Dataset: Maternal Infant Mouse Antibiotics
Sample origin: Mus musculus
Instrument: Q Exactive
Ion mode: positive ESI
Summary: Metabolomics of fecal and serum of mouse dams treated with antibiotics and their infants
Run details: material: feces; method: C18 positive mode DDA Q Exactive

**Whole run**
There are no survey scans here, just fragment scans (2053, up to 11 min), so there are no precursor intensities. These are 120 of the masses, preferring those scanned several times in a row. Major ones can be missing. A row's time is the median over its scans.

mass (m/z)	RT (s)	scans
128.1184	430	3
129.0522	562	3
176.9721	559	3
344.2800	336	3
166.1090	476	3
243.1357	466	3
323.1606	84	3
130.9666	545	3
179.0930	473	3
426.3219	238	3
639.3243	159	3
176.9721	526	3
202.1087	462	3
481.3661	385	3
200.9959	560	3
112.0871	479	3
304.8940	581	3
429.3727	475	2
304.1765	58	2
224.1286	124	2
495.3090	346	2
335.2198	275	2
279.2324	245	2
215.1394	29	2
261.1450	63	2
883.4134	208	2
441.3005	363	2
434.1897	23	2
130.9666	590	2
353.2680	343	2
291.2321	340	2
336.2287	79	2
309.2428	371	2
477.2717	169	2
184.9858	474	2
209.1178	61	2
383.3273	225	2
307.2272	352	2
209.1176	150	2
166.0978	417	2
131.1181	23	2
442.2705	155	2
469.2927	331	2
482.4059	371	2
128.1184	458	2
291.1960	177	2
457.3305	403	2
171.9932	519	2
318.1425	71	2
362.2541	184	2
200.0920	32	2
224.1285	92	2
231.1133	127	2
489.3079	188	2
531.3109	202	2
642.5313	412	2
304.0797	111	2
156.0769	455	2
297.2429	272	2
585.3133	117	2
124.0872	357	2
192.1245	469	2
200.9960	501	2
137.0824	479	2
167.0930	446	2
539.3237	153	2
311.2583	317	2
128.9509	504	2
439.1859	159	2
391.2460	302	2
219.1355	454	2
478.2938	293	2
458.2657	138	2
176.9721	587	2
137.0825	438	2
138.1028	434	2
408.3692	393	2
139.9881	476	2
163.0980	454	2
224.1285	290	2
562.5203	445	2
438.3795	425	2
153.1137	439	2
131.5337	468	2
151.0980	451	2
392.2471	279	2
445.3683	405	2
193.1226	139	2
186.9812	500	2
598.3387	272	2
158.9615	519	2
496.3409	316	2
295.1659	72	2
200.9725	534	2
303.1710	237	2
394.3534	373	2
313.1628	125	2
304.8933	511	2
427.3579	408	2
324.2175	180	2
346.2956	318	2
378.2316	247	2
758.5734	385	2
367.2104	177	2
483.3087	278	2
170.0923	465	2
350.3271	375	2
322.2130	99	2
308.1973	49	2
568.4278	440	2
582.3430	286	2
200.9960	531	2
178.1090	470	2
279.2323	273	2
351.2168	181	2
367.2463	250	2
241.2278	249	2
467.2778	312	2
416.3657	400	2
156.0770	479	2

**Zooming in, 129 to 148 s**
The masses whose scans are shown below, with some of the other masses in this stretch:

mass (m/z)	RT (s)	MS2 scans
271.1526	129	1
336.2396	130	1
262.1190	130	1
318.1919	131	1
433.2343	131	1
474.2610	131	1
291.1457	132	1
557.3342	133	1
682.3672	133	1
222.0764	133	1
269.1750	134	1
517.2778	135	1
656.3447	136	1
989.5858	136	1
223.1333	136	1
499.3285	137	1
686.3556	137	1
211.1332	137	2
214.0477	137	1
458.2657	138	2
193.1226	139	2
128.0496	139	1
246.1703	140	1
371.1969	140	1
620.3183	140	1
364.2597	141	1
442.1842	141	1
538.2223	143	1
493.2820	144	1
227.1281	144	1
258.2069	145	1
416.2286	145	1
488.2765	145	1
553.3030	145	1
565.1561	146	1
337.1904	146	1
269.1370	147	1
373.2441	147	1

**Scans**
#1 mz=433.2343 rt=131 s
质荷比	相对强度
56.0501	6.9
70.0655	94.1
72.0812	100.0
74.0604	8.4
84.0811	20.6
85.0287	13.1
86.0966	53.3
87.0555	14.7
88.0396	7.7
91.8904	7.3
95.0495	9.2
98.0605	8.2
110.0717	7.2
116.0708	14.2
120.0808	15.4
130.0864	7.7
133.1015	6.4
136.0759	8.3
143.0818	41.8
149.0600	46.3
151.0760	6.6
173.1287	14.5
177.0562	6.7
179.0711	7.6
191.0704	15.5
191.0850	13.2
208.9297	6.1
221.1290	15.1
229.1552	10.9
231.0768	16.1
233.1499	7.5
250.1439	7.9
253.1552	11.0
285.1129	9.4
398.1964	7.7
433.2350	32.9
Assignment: Composition C23H33N2O6+; not identified further. A better scan would help confirm this. Confidence 0.97.
Peaks: 56.0501: C3H6N+; 70.0655: C4H8N+; 72.0812: C4H10N+; 74.0604: C3H8NO+; 84.0811: C5H10N+; 85.0287: C4H5O2+; 86.0966: C5H12N+; 87.0555: C3H7N2O+; 88.0396: C3H6NO2+; 95.0495: C6H7O+; 98.0605: C5H8NO+; 116.0708: C5H10NO2+; 120.0808: C8H10N+; 130.0864: C6H12NO2+; 133.1015: C10H13+; 136.0759: C8H10NO+; 143.0818: C6H11N2O2+; 149.0600: C9H9O2+; 151.0760: C9H11O2+; 173.1287: C8H17N2O2+; 179.0711: C10H11O3+; 191.0704: C11H11O3+; 191.0850: C15H11+; 221.1290: C12H17N2O2+; 229.1552: C11H21N2O3+; 231.0768: C12H11N2O3+; 233.1499: C10H21N2O4+; 250.1439: C14H20NO3+; 253.1552: C13H21N2O3+; 285.1129: C17H17O4+; 398.1964: C23H28NO5+; 433.2350: precursor

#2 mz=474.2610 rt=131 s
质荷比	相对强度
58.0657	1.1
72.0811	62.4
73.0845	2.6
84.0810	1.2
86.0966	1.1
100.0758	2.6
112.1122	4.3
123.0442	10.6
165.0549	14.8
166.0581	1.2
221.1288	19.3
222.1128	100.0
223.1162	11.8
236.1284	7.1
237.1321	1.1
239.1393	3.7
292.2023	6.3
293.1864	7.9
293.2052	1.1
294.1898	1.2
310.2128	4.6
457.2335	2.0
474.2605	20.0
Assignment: Likely Di-dihydrocaffeoyl spermidine, O=C(CCc1ccc(O)c(O)c1)NCCCCNCCCNC(=O)CCc1ccc(O)c(O)c1 (C25H35N3O6, [M+H]+). Confidence 0.79. Likely class: Phenols.
Peaks: 72.0811: C4H10N+; 112.1122: C7H14N+; 123.0442: C7H7O2+; 165.0549: C9H9O3+; 221.1288: C12H17N2O2+; 222.1128: C12H16NO3+; 236.1284: C13H18NO3+; 292.2023: C16H26N3O2+; 293.1864: C16H25N2O3+; 310.2128: C16H28N3O3+; 474.2605: precursor
Candidates for C25H35N3O6 [M+H]+, with the chance of each: Di-dihydrocaffeoyl spermidine, O=C(CCc1ccc(O)c(O)c1)NCCCCNCCCNC(=O)CCc1ccc(O)c(O)c1 (0.79); NCCCCN(CCCNC(=O)CCc1ccc(O)c(O)c1)C(=O)CCc1ccc(O)c(O)c1 (0.06); NCCCNCCCCN(C(=O)CCc1ccc(O)c(O)c1)C(=O)CCc1ccc(O)c(O)c1 (0.03); NCCCN(CCCCNC(=O)CCc1ccc(O)c(O)c1)C(=O)CCc1ccc(O)c(O)c1 (0.03); not listed (0.09)

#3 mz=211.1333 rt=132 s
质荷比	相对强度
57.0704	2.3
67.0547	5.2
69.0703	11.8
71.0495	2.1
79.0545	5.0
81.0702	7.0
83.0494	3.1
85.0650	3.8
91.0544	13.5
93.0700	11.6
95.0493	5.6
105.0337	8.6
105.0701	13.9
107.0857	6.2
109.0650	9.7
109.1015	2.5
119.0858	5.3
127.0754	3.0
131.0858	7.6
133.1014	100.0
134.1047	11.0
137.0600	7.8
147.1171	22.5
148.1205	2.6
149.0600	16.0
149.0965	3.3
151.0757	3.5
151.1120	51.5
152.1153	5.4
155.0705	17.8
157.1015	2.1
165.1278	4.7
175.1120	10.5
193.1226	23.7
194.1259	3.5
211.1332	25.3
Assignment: Putatively Jasmonic acid (C12H18O3, [M+H]+): CCC=CCC1C(=O)CCC1CC(=O)O A positional isomer or stereoisomer could give the same spectrum. (Lipids and lipid-like molecules / Fatty Acyls).
Peaks: 57.0704: C4H9+; 67.0547: C5H7+; 69.0703: C5H9+; 71.0495: C4H7O+; 79.0545: C6H7+; 81.0702: C6H9+; 83.0494: C5H7O+; 85.0650: C5H9O+; 91.0544: C7H7+; 93.0700: C7H9+; 95.0493: C6H7O+; 105.0701: C8H9+; 107.0857: C8H11+; 109.0650: C7H9O+; 109.1015: C8H13+; 119.0858: C9H11+; 127.0754: C7H11O2+; 131.0858: C10H11+; 133.1014: C10H13+; 137.0600: C8H9O2+; 147.1171: C11H15+; 149.0965: C10H13O+; 151.0757: C9H11O2+; 151.1120: C10H15O+; 155.0705: C8H11O3+; 157.1015: C12H13+; 165.1278: C11H17O+; 175.1120: C12H15O+; 193.1226: C12H17O2+; 211.1332: precursor

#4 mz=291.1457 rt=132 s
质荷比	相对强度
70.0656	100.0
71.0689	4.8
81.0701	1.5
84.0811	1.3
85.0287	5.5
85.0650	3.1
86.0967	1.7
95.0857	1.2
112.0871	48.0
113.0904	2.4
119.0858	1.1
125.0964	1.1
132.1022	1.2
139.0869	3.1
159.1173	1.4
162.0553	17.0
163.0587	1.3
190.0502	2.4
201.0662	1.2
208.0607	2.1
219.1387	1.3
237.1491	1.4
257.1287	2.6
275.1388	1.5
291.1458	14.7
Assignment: Best ion formula, uncertain: C14H19N4O3+. The call may need more than this one scan. Confidence 0.66.
Peaks: 70.0656: C4H8N+; 85.0287: C4H5O2+; 112.0871: C5H10N3+; 162.0553: C9H8NO2+; 291.1458: precursor
Candidates for C14H18N4O3 [M+H]+, with the chance of each: N=C(N)NCC(O)CC(=O)NC(=O)C=Cc1ccccc1 (in silico) (0.13); not listed (0.87)

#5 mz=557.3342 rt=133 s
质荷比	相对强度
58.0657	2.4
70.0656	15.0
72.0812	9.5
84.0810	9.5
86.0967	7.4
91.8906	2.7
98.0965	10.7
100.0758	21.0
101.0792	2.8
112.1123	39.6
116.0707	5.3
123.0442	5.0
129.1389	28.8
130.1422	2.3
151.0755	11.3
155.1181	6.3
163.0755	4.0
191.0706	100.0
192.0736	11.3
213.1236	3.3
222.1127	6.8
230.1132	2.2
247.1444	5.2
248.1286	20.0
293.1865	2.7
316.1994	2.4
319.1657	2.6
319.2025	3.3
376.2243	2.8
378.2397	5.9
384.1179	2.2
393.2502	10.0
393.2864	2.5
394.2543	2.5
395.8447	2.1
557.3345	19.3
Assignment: Best ion formula, uncertain: C30H45N4O6+. Confidence 0.56.
Peaks: 70.0656: C4H8N+; 72.0812: C4H10N+; 84.0810: C5H10N+; 86.0967: C5H12N+; 98.0965: C6H12N+; 100.0758: C5H10NO+; 112.1123: C7H14N+; 116.0707: C5H10NO2+; 123.0442: C7H7O2+; 129.1389: C7H17N2+; 151.0755: C9H11O2+; 155.1181: C8H15N2O+; 163.0755: C10H11O2+; 191.0706: C11H11O3+; 222.1127: C12H16NO3+; 247.1444: C14H19N2O2+; 248.1286: C14H18NO3+; 378.2397: C20H32N3O4+; 393.2502: C20H33N4O4+; 557.3345: precursor

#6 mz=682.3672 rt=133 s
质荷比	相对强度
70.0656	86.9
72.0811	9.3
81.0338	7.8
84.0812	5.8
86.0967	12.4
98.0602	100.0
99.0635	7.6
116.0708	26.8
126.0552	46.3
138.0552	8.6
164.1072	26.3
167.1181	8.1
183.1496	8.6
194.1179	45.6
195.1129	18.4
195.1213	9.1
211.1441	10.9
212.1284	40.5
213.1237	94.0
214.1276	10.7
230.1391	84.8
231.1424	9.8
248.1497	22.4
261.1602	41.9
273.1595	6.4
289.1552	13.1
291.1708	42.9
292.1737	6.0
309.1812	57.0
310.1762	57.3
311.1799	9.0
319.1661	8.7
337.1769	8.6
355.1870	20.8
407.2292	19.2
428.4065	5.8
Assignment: By mass alone: 167.1181 C9H15N2O+, 164.1072 C10H14NO+, 138.0552 C7H8NO2+, 126.0552 C6H8NO2+, 116.0708 C5H10NO2+, 98.0602 C5H8NO+, 86.0967 C5H12N+, 84.0812 C5H10N+, 81.0338 C5H5O+, 72.0811 C4H10N+, 70.0656 C4H8N+. Possible markers: 70.0656 (proline immonium). Candidate ion formulas, none certain: C32H52N5O11+, score 0.18. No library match.

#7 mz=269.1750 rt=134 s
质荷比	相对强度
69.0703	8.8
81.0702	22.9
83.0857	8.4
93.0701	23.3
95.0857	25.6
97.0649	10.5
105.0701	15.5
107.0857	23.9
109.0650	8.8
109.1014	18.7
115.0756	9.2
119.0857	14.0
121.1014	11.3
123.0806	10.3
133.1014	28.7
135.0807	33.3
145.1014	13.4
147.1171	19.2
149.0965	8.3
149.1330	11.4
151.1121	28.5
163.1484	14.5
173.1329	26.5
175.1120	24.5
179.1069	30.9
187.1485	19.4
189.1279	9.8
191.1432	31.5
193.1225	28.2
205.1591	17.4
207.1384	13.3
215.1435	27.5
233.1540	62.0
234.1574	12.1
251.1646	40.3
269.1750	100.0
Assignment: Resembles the [M+H-H2O]+ spectrum of Dihydroartemisinin (CC1CCC2C(C)C(O)OC3OC4(C)CCC1C32OO4, m/z 267.1591); the precursor differs by +H2. That gives C15H25O4+. The formula is firmer than the structure.
Peaks: 69.0703: C5H9+; 81.0702: C6H9+; 83.0857: C6H11+; 93.0701: C7H9+; 95.0857: C7H11+; 97.0649: C6H9O+; 105.0701: C8H9+; 107.0857: C8H11+; 109.0650: C7H9O+; 109.1014: C8H13+; 119.0857: C9H11+; 121.1014: C9H13+; 123.0806: C8H11O+; 133.1014: C10H13+; 135.0807: C9H11O+; 145.1014: C11H13+; 147.1171: C11H15+; 149.0965: C10H13O+; 149.1330: C11H17+; 151.1121: C10H15O+; 163.1484: C12H19+; 173.1329: C13H17+; 175.1120: C12H15O+; 187.1485: C14H19+; 189.1279: C13H17O+; 191.1432: C13H19O+; 193.1225: C12H17O2+; 205.1591: C14H21O+; 207.1384: C13H19O2+; 215.1435: C15H19O+; 233.1540: C15H21O2+; 251.1646: C15H23O3+; 269.1750: precursor

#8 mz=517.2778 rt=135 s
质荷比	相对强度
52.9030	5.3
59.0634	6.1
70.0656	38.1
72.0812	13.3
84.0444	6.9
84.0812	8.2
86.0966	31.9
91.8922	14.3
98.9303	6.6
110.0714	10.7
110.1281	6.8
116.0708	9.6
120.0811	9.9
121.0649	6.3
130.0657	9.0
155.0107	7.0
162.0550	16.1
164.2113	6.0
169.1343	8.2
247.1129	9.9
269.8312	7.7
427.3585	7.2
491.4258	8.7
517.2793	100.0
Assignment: Likely formula C28H38N4O4 ([M+Na]+, ion C28H38N4NaO4+). This ion alone may not settle the call. Confidence 0.82.
Peaks: 70.0656: C4H8N+; 72.0812: C4H10N+; 84.0444: C4H6NO+; 84.0812: C5H10N+; 86.0966: C5H12N+; 110.0714: C5H8N3+; 116.0708: C5H10NO2+; 120.0811: C8H10N+; 121.0649: C8H9O+; 130.0657: C9H8N+; 162.0550: C9H8NO2+; 169.1343: C9H17N2O+; 247.1129: C18H15O+; 517.2793: precursor

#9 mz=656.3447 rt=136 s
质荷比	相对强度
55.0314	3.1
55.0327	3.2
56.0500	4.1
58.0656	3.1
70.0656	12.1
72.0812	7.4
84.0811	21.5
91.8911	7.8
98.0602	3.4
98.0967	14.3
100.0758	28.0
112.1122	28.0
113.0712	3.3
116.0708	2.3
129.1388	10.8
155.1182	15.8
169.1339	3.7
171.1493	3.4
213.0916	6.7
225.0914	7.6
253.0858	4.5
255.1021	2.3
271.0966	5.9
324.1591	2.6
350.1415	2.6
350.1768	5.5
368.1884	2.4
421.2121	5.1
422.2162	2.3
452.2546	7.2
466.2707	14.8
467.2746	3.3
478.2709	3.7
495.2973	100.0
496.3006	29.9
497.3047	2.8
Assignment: By mass alone: 155.1182 C8H15N2O+, 129.1388 C7H17N2+, 112.1122 C7H14N+, 100.0758 C5H10NO+, 98.0967 C6H12N+, 84.0811 C5H10N+, 72.0812 C4H10N+, 70.0656 C4H8N+. Possible markers: 84.0811 (lysine or pipecolate immonium). No confident formula. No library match.

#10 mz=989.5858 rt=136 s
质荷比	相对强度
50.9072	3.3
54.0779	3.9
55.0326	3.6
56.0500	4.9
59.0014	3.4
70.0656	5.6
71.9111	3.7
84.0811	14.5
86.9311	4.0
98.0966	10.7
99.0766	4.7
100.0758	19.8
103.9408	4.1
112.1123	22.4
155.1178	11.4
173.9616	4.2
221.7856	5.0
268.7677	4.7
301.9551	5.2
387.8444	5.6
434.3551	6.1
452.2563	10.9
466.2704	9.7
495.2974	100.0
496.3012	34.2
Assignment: Comes out with scan 8, and together they fit one molecule, C28H38N4O4, as [M+Na]+ there and [2M+H]+ here. That would make the ion C56H77N8O8+.
Peaks: 56.0500: C3H6N+; 70.0656: C4H8N+; 84.0811: C5H10N+; 98.0966: C6H12N+; 100.0758: C5H10NO+; 112.1123: C7H14N+; 155.1178: C8H15N2O+; 466.2704: C27H36N3O4+

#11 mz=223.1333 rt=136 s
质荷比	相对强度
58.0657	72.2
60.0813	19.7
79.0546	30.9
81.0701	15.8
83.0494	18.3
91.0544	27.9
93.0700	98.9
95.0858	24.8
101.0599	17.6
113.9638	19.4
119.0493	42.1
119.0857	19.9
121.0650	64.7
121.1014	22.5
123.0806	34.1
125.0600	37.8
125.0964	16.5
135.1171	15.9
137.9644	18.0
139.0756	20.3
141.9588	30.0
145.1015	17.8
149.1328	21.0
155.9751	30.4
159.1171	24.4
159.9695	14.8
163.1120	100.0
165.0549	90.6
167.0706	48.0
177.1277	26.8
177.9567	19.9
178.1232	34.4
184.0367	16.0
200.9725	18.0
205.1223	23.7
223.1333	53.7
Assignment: Likely formula C13H18O3 ([M+H]+, ion C13H19O3+). Confidence 0.76.
Peaks: 79.0546: C6H7+; 81.0701: C6H9+; 83.0494: C5H7O+; 91.0544: C7H7+; 93.0700: C7H9+; 95.0858: C7H11+; 101.0599: C5H9O2+; 119.0493: C8H7O+; 119.0857: C9H11+; 121.0650: C8H9O+; 121.1014: C9H13+; 123.0806: C8H11O+; 125.0600: C7H9O2+; 125.0964: C8H13O+; 135.1171: C10H15+; 139.0756: C8H11O2+; 145.1015: C11H13+; 149.1328: C11H17+; 159.1171: C12H15+; 163.1120: C11H15O+; 165.0549: C9H9O3+; 167.0706: C9H11O3+; 177.1277: C12H17O+; 205.1223: C13H17O2+; 223.1333: precursor

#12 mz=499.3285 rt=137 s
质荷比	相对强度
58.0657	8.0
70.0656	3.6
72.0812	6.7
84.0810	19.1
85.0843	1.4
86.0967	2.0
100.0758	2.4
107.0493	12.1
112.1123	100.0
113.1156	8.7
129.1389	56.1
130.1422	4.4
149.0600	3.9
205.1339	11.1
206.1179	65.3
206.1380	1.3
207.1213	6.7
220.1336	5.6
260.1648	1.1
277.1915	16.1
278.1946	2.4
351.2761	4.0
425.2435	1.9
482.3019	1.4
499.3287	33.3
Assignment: Tentatively O=C(CCc1ccccc1O)NCCCNCCCCNCCCNC(=O)CCc1ccccc1O or a related isomer (C28H42N4O4, [M+H]+). Confidence 0.51. Likely class: Phenols.
Peaks: 58.0657: C3H8N+; 72.0812: C4H10N+; 84.0810: C5H10N+; 107.0493: C7H7O+; 112.1123: C7H14N+; 129.1389: C7H17N2+; 205.1339: C12H17N2O+; 206.1179: C12H16NO2+; 220.1336: C13H18NO2+; 277.1915: C16H25N2O2+; 351.2761: C19H35N4O2+; 499.3287: precursor
Candidates for C28H42N4O4 [M+H]+, with the chance of each: O=C(CCc1ccccc1O)NCCCNCCCCNCCCNC(=O)CCc1ccccc1O (0.17); NCCCNCCCCN(CCCNC(=O)CCc1ccc(O)cc1)C(=O)CCc1ccc(O)cc1 (in silico) (0.07); O=C(CCc1ccc(O)cc1)NCCCNCCCCNCCCNC(=O)CCc1ccc(O)cc1 (0.04); not listed (0.72)

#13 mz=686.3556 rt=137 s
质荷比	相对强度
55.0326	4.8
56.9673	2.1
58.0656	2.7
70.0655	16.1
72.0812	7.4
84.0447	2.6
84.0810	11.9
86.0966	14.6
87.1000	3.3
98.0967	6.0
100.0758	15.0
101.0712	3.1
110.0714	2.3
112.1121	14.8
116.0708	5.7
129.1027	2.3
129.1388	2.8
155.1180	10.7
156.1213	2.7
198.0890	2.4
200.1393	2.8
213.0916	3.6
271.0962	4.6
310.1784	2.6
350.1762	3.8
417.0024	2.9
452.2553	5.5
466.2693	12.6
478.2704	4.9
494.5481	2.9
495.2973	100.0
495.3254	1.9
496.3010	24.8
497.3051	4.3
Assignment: By mass alone: 155.1180 C8H15N2O+, 116.0708 C5H10NO2+, 112.1121 C7H14N+, 100.0758 C5H10NO+, 98.0967 C6H12N+, 86.0966 C5H12N+, 84.0810 C5H10N+, 72.0812 C4H10N+, 70.0655 C4H8N+. Possible markers: 70.0655 (proline immonium). No confident formula. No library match.

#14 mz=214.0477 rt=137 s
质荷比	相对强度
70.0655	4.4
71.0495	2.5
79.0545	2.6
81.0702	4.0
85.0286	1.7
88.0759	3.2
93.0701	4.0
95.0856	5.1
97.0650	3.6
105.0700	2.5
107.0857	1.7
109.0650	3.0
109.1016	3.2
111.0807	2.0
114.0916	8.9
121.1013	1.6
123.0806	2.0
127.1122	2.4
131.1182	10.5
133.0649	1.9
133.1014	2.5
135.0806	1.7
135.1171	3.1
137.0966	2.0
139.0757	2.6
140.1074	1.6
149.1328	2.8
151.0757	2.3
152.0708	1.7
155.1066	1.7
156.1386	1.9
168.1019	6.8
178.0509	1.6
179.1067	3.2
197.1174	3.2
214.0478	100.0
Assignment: Best ion formula, uncertain: C10H9NNaO3+. This ion alone may not settle the call.

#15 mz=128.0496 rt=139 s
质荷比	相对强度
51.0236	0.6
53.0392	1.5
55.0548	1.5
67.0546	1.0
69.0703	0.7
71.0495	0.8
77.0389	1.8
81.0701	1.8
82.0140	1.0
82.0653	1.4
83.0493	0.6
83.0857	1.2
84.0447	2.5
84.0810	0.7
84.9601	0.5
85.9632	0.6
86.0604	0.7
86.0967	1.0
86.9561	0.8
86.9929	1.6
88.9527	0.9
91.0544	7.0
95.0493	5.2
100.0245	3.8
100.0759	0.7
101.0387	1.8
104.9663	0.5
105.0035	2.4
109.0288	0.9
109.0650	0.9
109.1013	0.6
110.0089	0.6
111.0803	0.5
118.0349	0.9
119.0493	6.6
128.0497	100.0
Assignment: Composition C9H6N+; not identified further. This ion alone may not settle the call.

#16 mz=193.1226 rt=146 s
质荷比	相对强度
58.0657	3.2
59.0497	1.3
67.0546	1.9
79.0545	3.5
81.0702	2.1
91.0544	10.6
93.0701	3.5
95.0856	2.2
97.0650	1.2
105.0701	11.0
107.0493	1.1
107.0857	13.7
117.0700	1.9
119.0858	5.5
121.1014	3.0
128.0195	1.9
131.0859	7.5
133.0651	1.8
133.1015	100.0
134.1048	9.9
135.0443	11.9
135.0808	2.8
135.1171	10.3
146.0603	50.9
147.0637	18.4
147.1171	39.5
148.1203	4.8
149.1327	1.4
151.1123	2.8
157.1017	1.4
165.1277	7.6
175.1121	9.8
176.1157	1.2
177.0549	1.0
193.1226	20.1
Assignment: This mass peaks at the same time as that of scan 3, and together they fit one molecule, C12H18O3, as [M+H]+ there and [M+H-H2O]+ here. Likely Jasmonic acid, CCC=CCC1C(=O)CCC1CC(=O)O (C12H18O3, [M+H-H2O]+). Confidence 0.74.
Peaks: 91.0544: C7H7+; 105.0701: C8H9+; 107.0857: C8H11+; 119.0858: C9H11+; 131.0859: C10H11+; 133.1015: C10H13+; 135.0443: C8H7O2+; 135.1171: C10H15+; 147.1171: C11H15+; 165.1277: C11H17O+; 175.1121: C12H15O+; 193.1226: precursor
Candidates for C12H18O3 [M+H-H2O]+, with the chance of each: Jasmonic acid, CCC=CCC1C(=O)CCC1CC(=O)O (0.74); not listed (0.26)

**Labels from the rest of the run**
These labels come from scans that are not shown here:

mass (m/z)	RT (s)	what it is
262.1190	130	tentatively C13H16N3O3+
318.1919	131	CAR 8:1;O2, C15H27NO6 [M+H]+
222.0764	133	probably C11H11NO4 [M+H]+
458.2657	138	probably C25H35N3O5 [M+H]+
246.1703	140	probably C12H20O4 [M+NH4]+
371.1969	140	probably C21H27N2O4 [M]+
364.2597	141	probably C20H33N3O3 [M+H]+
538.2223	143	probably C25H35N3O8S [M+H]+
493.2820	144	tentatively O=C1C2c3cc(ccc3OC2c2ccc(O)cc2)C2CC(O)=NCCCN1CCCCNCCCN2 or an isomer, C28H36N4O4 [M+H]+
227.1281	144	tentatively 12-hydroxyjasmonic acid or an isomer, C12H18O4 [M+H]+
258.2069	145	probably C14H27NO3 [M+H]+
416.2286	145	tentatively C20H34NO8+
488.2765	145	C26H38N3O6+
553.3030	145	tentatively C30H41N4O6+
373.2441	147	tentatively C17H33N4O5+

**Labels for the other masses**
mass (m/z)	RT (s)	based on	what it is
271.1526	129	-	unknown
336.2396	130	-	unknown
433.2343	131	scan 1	probably C23H33N2O6+
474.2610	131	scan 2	likely Di-dihydrocaffeoyl spermidine, C25H35N3O6 [M+H]+
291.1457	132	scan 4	tentatively C14H19N4O3+
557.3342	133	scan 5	tentatively C30H45N4O6+
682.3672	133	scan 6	unknown
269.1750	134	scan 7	C15H25O4+
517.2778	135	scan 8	probably C28H38N4O4 [M+Na]+
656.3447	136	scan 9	unknown
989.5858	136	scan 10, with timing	probably [2M+H]+ of the molecule that gives 517.2778 (C28H38N4O4)
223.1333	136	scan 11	probably C13H18O3 [M+H]+
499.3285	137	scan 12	tentatively O=C(CCc1ccccc1O)NCCCNCCCCNCCCNC(=O)CCc1ccccc1O or an isomer, C28H42N4O4 [M+H]+
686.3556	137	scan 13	unknown
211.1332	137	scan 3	putatively Jasmonic acid, C12H18O3 [M+H]+
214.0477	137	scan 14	tentatively C10H9NNaO3+
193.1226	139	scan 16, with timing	probably [M+H-H2O]+ of the molecule that gives 211.1332 (putatively Jasmonic acid)
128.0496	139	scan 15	probably C9H6N+
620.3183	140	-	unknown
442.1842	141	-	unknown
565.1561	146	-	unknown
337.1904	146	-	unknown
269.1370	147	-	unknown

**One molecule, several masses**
- At 135 s, 2 masses probably come from one molecule, C28H38N4O4: 517.2778 [M+Na]+ and 989.5858 [2M+H]+.
- At 137 s, 2 masses probably come from one molecule, putatively Jasmonic acid (C12H18O3): 211.1332 [M+H]+ and 193.1226 [M+H-H2O]+.